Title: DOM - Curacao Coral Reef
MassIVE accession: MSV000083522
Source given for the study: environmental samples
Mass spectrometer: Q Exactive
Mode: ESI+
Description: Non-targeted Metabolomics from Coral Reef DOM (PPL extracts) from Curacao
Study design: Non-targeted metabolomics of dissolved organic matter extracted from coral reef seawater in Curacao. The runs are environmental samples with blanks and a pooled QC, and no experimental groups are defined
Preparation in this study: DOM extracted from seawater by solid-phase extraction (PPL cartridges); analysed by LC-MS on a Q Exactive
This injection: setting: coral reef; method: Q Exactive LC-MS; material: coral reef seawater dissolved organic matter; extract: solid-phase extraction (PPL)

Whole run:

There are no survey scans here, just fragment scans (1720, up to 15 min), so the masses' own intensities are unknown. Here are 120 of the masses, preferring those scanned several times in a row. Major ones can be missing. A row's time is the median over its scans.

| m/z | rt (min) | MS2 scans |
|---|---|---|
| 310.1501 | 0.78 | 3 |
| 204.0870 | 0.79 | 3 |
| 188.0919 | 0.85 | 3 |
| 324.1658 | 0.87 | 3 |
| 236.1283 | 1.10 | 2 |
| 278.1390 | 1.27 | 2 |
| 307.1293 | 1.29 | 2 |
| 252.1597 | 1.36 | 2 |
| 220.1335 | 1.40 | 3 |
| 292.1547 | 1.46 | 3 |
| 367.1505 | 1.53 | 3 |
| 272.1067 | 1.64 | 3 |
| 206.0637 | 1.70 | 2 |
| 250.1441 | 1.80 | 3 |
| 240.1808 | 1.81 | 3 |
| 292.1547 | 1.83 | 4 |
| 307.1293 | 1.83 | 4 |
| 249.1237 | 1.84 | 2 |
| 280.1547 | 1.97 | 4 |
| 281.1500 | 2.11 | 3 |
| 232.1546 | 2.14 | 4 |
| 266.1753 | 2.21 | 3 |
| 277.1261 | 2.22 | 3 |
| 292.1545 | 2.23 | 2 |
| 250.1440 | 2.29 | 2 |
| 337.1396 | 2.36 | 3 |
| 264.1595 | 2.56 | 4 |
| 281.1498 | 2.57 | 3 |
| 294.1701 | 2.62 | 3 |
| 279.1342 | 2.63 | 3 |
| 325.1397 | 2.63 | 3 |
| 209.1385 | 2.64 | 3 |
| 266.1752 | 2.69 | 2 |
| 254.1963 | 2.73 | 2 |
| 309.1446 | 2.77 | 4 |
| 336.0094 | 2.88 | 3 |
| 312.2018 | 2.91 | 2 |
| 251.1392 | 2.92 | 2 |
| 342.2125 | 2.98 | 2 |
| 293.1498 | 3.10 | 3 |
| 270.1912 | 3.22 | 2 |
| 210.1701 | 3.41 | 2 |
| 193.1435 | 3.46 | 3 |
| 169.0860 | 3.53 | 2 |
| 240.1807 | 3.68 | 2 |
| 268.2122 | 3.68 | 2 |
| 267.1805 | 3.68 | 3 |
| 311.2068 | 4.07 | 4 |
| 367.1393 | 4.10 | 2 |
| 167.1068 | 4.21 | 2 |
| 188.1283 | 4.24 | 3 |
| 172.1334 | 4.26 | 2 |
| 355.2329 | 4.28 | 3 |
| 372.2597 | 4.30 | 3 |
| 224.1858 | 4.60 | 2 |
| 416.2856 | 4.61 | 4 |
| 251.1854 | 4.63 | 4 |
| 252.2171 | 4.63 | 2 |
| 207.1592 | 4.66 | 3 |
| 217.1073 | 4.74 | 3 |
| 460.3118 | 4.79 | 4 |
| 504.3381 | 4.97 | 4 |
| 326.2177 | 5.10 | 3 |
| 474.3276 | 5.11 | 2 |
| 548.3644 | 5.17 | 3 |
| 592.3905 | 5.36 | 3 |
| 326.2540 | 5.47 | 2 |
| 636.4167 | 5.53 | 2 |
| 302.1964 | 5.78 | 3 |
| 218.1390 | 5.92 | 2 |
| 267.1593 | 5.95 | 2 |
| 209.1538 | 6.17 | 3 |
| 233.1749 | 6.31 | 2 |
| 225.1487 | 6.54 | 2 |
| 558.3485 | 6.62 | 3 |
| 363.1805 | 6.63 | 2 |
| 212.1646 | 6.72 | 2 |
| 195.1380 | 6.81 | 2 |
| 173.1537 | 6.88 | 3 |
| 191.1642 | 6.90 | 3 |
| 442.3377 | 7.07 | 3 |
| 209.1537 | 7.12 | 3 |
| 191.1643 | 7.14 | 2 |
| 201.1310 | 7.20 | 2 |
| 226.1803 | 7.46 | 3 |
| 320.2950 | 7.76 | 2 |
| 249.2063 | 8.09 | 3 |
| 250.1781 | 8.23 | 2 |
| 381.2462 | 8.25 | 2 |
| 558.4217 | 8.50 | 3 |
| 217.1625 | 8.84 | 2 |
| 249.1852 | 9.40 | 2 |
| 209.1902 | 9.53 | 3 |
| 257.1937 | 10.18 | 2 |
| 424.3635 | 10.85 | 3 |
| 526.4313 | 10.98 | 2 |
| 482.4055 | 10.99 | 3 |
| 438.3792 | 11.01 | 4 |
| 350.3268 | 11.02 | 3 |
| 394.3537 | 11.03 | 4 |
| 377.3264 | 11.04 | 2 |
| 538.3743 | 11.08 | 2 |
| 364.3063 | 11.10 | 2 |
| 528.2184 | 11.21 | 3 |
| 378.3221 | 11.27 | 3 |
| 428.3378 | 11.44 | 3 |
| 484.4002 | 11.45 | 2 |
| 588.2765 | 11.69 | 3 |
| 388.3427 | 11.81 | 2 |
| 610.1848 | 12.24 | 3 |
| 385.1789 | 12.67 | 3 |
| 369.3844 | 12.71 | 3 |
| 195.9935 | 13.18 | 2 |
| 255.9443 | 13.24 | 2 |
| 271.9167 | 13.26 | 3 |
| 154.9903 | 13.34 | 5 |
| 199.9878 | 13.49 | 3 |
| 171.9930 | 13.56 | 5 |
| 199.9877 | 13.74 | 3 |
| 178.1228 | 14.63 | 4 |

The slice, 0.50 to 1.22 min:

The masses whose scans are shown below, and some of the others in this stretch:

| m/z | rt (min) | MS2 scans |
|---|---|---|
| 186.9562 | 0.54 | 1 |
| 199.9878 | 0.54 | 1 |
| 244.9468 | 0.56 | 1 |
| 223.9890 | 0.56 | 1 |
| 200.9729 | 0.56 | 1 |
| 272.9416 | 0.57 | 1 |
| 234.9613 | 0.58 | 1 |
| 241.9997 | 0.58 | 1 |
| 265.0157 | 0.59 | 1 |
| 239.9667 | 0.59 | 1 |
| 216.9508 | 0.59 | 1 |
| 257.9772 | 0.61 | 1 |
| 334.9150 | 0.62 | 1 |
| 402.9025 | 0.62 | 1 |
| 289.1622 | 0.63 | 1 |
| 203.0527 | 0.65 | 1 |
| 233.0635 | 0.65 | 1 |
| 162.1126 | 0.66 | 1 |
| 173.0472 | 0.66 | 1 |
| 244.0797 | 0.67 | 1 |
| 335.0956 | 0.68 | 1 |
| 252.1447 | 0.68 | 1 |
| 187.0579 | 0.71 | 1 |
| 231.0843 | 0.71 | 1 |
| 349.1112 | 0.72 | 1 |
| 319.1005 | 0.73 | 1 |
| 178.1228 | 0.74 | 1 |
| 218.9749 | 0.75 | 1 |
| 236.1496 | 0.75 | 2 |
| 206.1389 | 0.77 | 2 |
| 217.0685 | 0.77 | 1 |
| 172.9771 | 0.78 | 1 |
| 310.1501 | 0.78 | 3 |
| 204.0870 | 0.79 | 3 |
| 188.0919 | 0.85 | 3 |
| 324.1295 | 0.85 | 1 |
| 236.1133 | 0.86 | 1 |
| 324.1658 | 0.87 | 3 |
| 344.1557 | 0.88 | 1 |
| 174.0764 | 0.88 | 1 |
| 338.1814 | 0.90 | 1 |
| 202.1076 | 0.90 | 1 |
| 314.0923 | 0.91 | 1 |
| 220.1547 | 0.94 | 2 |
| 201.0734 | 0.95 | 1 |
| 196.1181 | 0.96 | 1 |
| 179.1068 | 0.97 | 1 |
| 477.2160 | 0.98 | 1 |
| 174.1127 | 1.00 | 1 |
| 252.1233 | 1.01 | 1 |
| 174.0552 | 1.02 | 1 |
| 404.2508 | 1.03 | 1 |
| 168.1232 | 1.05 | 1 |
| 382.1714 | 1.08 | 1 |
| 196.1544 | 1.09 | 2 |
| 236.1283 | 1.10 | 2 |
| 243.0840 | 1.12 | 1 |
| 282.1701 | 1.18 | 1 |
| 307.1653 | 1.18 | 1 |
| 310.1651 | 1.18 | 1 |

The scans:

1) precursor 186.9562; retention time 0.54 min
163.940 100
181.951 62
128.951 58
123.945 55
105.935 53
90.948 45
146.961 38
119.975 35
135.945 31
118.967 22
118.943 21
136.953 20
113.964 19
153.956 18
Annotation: Reads as inorganic or metal-containing ion. (p = 0.80)

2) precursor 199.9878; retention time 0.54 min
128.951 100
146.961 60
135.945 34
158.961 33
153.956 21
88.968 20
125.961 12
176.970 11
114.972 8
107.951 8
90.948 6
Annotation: Reads as inorganic or metal-containing ion. (p = 0.80)

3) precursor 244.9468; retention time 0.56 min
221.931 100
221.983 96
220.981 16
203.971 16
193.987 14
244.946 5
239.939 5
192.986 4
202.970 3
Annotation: Reads as inorganic or metal-containing ion. (p = 0.80)

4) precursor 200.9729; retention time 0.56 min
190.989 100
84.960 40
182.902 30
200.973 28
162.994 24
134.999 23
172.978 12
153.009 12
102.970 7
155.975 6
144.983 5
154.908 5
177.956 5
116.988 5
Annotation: Probably not a sample metabolite as such: calcium adduct ion, CaC8H3NO3+. A better scan would help confirm this. (p = 0.91)

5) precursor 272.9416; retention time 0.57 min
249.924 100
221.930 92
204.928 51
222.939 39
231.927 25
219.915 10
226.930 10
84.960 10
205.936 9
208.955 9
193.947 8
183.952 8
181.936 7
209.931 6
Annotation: Reads as inorganic or metal-containing ion. (p = 0.80)

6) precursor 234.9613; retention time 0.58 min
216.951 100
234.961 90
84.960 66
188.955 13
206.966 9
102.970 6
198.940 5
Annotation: Reads as inorganic or metal-containing ion. (p = 0.80)

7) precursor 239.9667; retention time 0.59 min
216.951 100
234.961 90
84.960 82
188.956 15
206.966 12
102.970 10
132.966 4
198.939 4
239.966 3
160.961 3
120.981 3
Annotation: Reads as inorganic or metal-containing ion. (p = 0.80)

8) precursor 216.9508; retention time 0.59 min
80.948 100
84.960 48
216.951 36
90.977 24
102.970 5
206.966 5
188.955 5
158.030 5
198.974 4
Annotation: Reads as inorganic or metal-containing ion. (p = 0.80)

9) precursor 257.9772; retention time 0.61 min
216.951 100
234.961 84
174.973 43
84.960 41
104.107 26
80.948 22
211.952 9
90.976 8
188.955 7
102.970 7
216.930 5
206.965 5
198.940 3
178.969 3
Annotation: Reads as inorganic or metal-containing ion. (p = 0.80)

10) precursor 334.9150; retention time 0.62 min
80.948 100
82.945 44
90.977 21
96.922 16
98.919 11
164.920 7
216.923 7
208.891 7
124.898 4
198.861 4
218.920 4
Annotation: Reads as inorganic or metal-containing ion. (p = 0.80)

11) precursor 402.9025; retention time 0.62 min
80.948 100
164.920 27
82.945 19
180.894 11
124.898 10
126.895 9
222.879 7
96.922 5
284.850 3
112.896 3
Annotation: Reads as inorganic or metal-containing ion. (p = 0.80)

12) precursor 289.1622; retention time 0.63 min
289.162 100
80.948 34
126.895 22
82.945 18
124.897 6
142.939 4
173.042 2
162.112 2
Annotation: Composition C12H26NaO6+; not identified further. Another ion of the same compound would help confirm this.

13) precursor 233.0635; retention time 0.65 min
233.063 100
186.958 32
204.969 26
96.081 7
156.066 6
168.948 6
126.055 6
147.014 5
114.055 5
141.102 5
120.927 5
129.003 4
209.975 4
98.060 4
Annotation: Tentative composition C7H14NaO7+. This spectrum alone may not be enough to confirm it.

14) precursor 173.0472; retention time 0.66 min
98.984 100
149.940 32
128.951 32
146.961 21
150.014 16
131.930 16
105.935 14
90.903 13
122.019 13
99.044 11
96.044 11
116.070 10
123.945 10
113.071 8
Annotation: Fragments with one fitting formula: 113.071 C5H9N2O+, 96.044 C5H6NO+.

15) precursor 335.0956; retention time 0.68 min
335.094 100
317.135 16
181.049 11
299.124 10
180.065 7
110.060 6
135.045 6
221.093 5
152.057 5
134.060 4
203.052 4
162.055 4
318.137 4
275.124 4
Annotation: Probably not a sample metabolite as such: calcium adduct ion, CaC11H23N2O5S+. (p = 0.55)

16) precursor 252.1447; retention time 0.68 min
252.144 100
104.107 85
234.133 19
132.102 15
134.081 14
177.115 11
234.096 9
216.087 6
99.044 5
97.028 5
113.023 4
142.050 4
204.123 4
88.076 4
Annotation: Tentative composition C10H22NO6+. A better scan would help confirm this. (p = 0.79).
Peaks: 88.076 C4H10NO+; 97.028 C5H5O2+; 99.044 C5H7O2+; 104.107 C5H14NO+; 113.023 C5H5O3+; 132.102 C6H14NO2+; 134.081 C5H12NO3+; 204.123 C9H18NO4+; 234.133 C10H20NO5+; 252.144 C10H22NO6+ precursor
Candidates for C10H21NO6 [M+H]+, with the chance of each: N-butyl-2,3,4,5,6-pentahydroxyhexanamide, CCCCNC(=O)C(O)C(O)C(O)C(O)CO: 0.13; other: 0.87

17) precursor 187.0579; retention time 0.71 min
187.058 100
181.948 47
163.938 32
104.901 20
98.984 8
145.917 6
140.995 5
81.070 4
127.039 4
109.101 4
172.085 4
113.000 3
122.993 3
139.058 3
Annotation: Tentative composition C6H12NaO5+.

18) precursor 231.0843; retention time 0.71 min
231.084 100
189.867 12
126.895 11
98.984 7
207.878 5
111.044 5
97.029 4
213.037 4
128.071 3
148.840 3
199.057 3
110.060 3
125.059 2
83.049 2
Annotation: Tentative composition C8H16NaO6+. A better scan would help confirm this.

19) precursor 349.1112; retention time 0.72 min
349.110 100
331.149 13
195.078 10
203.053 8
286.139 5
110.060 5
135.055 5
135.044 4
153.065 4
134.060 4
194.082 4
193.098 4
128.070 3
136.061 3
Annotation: Tentative composition C12H22NaO10+. Another ion of the same compound would help confirm this.

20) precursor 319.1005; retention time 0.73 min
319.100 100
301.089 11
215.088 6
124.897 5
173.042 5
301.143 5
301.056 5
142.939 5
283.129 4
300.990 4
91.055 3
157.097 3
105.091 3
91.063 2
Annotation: Tentative composition C11H20NaO9+.

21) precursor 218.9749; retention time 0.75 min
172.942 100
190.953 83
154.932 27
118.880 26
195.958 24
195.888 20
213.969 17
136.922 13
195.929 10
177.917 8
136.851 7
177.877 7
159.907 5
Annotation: Reads as inorganic or metal-containing ion. (p = 0.80)

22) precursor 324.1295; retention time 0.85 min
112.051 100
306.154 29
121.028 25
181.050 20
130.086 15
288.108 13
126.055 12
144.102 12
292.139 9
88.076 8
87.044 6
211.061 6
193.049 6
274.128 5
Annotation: Losses from the precursor: 2 H2O to 288.108. Fragments with one fitting formula: 144.102 C7H14NO2+, 130.086 C6H12NO2+, 126.055 C6H8NO2+, 112.051 C4H6N3O+, 88.076 C4H10NO+, 87.044 C4H7O2+.

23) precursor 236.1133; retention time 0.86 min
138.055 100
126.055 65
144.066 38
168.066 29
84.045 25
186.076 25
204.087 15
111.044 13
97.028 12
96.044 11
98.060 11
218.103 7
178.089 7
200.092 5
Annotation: Likely Methyl 2-acetamido-2-deoxy-glucopyranoside, COC1OC(CO)C(O)C(O)C1NC(C)=O or a close isomer (C9H17NO6, [M+H]+). (p = 0.78).
Peaks: 84.045 C4H6NO+; 96.044 C5H6NO+; 97.028 C5H5O2+; 98.060 C5H8NO+; 111.044 C6H7O2+; 126.055 C6H8NO2+; 138.055 C7H8NO2+; 144.066 C6H10NO3+; 168.066 C8H10NO3+; 186.076 C8H12NO4+; 200.092 C9H14NO4+; 204.087 C8H14NO5+; 218.103 C9H16NO5+

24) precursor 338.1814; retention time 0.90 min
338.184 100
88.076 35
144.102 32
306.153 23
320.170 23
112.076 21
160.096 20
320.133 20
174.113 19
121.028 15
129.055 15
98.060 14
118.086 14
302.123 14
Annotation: Losses from the precursor: H2O to 320.170. Fragments with one fitting formula: 174.113 C8H16NO3+, 160.096 C7H14NO3+, 144.102 C7H14NO2+, 129.055 C6H9O3+, 118.086 C5H12NO2+, 112.076 C6H10NO+, 98.060 C5H8NO+, 88.076 C4H10NO+.

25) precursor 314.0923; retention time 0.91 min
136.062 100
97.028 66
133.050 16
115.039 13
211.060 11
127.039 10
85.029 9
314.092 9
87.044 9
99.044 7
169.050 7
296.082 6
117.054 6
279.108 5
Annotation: Tentatively 5'-Deoxy-5'-(methylsulfinyl)adenosine, C[S+]([O-])CC1OC(n2cnc3c(N)ncnc32)C(O)C1O or a related isomer (C11H15N5O4S, [M+H]+). (p = 0.60).
Peaks: 85.029 C4H5O2+; 87.044 C4H7O2+; 97.028 C5H5O2+; 99.044 C5H7O2+; 115.039 C5H7O3+; 117.054 C5H9O3+; 127.039 C6H7O3+; 133.050 C5H9O4+; 136.062 C5H6N5+; 169.050 C8H9O4+; 296.082 C11H14N5O3S+; 314.092 C11H16N5O4S+ precursor
Candidates for C11H15N5O4S [M+H]+, with the chance of each: 5'-Deoxy-5'-(methylsulfinyl)adenosine, C[S+]([O-])CC1OC(n2cnc3c(N)ncnc32)C(O)C1O: 0.10; other: 0.90

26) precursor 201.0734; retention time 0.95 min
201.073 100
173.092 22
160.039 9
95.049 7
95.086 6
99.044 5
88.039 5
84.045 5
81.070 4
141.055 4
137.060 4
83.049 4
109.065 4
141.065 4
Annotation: Fragments with one fitting formula: 141.065 C6H9N2O2+, 84.045 C4H6NO+.

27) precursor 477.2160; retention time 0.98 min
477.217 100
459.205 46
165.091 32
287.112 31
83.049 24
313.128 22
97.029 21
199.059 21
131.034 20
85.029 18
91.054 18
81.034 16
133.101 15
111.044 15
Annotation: Losses from the precursor: H2O to 459.205. Fragments with one fitting formula: 165.091 C10H13O2+, 133.101 C10H13+, 131.034 C5H7O4+, 111.044 C6H7O2+, 97.029 C5H5O2+, 91.054 C7H7+, 85.029 C4H5O2+, 83.049 C5H7O+, 81.034 C5H5O+.

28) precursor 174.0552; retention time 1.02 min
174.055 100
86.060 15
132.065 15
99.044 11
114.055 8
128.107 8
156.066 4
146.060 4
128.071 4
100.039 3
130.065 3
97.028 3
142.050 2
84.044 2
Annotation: Likely formula C10H7NO2 ([M+H]+, ion C10H8NO2+).

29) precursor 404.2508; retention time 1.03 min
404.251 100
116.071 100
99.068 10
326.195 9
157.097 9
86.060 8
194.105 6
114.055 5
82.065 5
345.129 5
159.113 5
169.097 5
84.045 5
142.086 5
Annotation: Tentative formulas, best first: C17H34N5O6+ 0.82. The first would be C17H33N5O6 as [M+H]+. Assuming C17H34N5O6+: fragments: 169.097 C8H13N2O2+, 159.113 C7H15N2O2+, 157.097 C7H13N2O2+, 142.086 C7H12NO2+, 116.071 C5H10NO2+, 114.055 C5H8NO2+, 86.060 C4H8NO+, 84.045 C4H6NO+, 82.065 C5H8N+.

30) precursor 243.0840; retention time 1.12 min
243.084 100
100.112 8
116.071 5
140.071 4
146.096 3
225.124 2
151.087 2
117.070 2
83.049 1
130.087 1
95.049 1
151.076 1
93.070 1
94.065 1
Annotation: Fragments with one fitting formula: 151.087 C8H11N2O+, 140.071 C7H10NO2+, 117.070 C9H9+, 94.065 C6H8N+, 93.070 C7H9+, 83.049 C5H7O+.

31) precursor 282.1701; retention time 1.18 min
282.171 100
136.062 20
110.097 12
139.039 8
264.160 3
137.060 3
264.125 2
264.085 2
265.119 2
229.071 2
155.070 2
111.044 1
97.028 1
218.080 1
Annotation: Composition C15H24NO4+; not identified further.

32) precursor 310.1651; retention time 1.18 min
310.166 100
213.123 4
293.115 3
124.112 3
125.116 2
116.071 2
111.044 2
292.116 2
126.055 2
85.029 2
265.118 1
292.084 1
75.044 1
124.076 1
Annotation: Tentative composition C16H24NO5+. Another ion of the same compound would help confirm this. (p = 0.85).
Peaks: 75.044 C3H7O2+; 85.029 C4H5O2+; 111.044 C6H7O2+; 116.071 C5H10NO2+; 124.076 C7H10NO+; 124.112 C8H14N+; 126.055 C6H8NO2+; 310.166 C16H24NO5+ precursor

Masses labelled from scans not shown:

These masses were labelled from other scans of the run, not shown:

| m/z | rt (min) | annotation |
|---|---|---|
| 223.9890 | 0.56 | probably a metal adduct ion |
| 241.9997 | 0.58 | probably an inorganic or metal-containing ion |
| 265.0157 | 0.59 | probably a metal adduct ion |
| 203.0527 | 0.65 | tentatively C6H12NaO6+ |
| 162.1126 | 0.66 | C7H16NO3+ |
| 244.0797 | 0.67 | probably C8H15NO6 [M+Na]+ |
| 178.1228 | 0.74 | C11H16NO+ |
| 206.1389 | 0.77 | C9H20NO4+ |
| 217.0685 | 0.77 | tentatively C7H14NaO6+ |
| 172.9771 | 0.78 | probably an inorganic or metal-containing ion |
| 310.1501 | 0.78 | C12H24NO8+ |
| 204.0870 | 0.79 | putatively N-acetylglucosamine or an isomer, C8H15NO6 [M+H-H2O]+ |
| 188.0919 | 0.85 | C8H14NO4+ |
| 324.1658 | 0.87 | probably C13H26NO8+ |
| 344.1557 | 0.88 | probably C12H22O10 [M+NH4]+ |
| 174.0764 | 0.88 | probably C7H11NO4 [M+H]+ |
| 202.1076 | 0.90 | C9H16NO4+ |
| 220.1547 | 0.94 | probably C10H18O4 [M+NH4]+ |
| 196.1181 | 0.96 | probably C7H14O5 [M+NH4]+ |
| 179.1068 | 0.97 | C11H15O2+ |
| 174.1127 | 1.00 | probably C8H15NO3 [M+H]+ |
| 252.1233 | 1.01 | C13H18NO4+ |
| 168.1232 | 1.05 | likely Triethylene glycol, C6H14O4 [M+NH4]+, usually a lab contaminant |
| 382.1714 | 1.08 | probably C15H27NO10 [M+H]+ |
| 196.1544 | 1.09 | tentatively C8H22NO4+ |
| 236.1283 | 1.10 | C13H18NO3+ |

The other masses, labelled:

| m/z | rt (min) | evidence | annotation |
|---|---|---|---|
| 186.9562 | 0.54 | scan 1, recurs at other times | probably an inorganic or metal-containing ion (perhaps background, or a peak's tail) |
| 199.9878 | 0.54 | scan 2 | probably an inorganic or metal-containing ion |
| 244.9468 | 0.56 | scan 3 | probably an inorganic or metal-containing ion |
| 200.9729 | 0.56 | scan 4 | probably a calcium adduct ion |
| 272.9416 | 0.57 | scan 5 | probably an inorganic or metal-containing ion |
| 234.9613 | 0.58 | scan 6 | probably an inorganic or metal-containing ion |
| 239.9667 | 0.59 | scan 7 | probably an inorganic or metal-containing ion |
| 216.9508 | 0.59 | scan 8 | probably an inorganic or metal-containing ion |
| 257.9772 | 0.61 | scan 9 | probably an inorganic or metal-containing ion |
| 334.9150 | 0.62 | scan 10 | probably an inorganic or metal-containing ion |
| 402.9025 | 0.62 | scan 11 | probably an inorganic or metal-containing ion |
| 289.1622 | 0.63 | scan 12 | probably C12H26NaO6+ |
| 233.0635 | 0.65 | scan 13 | tentatively C7H14NaO7+ |
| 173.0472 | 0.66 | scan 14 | unlabelled |
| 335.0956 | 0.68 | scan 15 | probably a calcium adduct ion |
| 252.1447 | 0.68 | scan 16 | tentatively C10H22NO6+ |
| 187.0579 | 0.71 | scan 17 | tentatively C6H12NaO5+ |
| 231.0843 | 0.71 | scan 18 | tentatively C8H16NaO6+ |
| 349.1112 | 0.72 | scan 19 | tentatively C12H22NaO10+ |
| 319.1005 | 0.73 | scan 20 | tentatively C11H20NaO9+ |
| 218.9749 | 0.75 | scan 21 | probably an inorganic or metal-containing ion |
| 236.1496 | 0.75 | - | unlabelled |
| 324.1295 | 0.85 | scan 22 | unlabelled |
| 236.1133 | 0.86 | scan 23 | likely Methyl 2-acetamido-2-deoxy-glucopyranoside or an isomer, C9H17NO6 [M+H]+ |
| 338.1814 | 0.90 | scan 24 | unlabelled |
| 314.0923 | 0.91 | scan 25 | tentatively 5'-Deoxy-5'-(methylsulfinyl)adenosine or an isomer, C11H15N5O4S [M+H]+ |
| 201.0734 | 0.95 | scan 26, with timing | probably [M+Na]+ of the molecule that gives 196.1181 (C7H14O5) |
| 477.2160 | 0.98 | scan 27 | unlabelled |
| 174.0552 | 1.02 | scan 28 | probably C10H7NO2 [M+H]+ |
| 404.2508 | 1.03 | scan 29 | unlabelled |
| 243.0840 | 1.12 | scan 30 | unlabelled |
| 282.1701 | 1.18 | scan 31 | probably C15H24NO4+ |
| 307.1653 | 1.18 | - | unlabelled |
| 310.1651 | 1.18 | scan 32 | tentatively C16H24NO5+ |

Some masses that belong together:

- At 0.96 min, 2 masses probably come from one molecule, C7H14O5: 196.1181 [M+NH4]+ and 201.0734 [M+Na]+.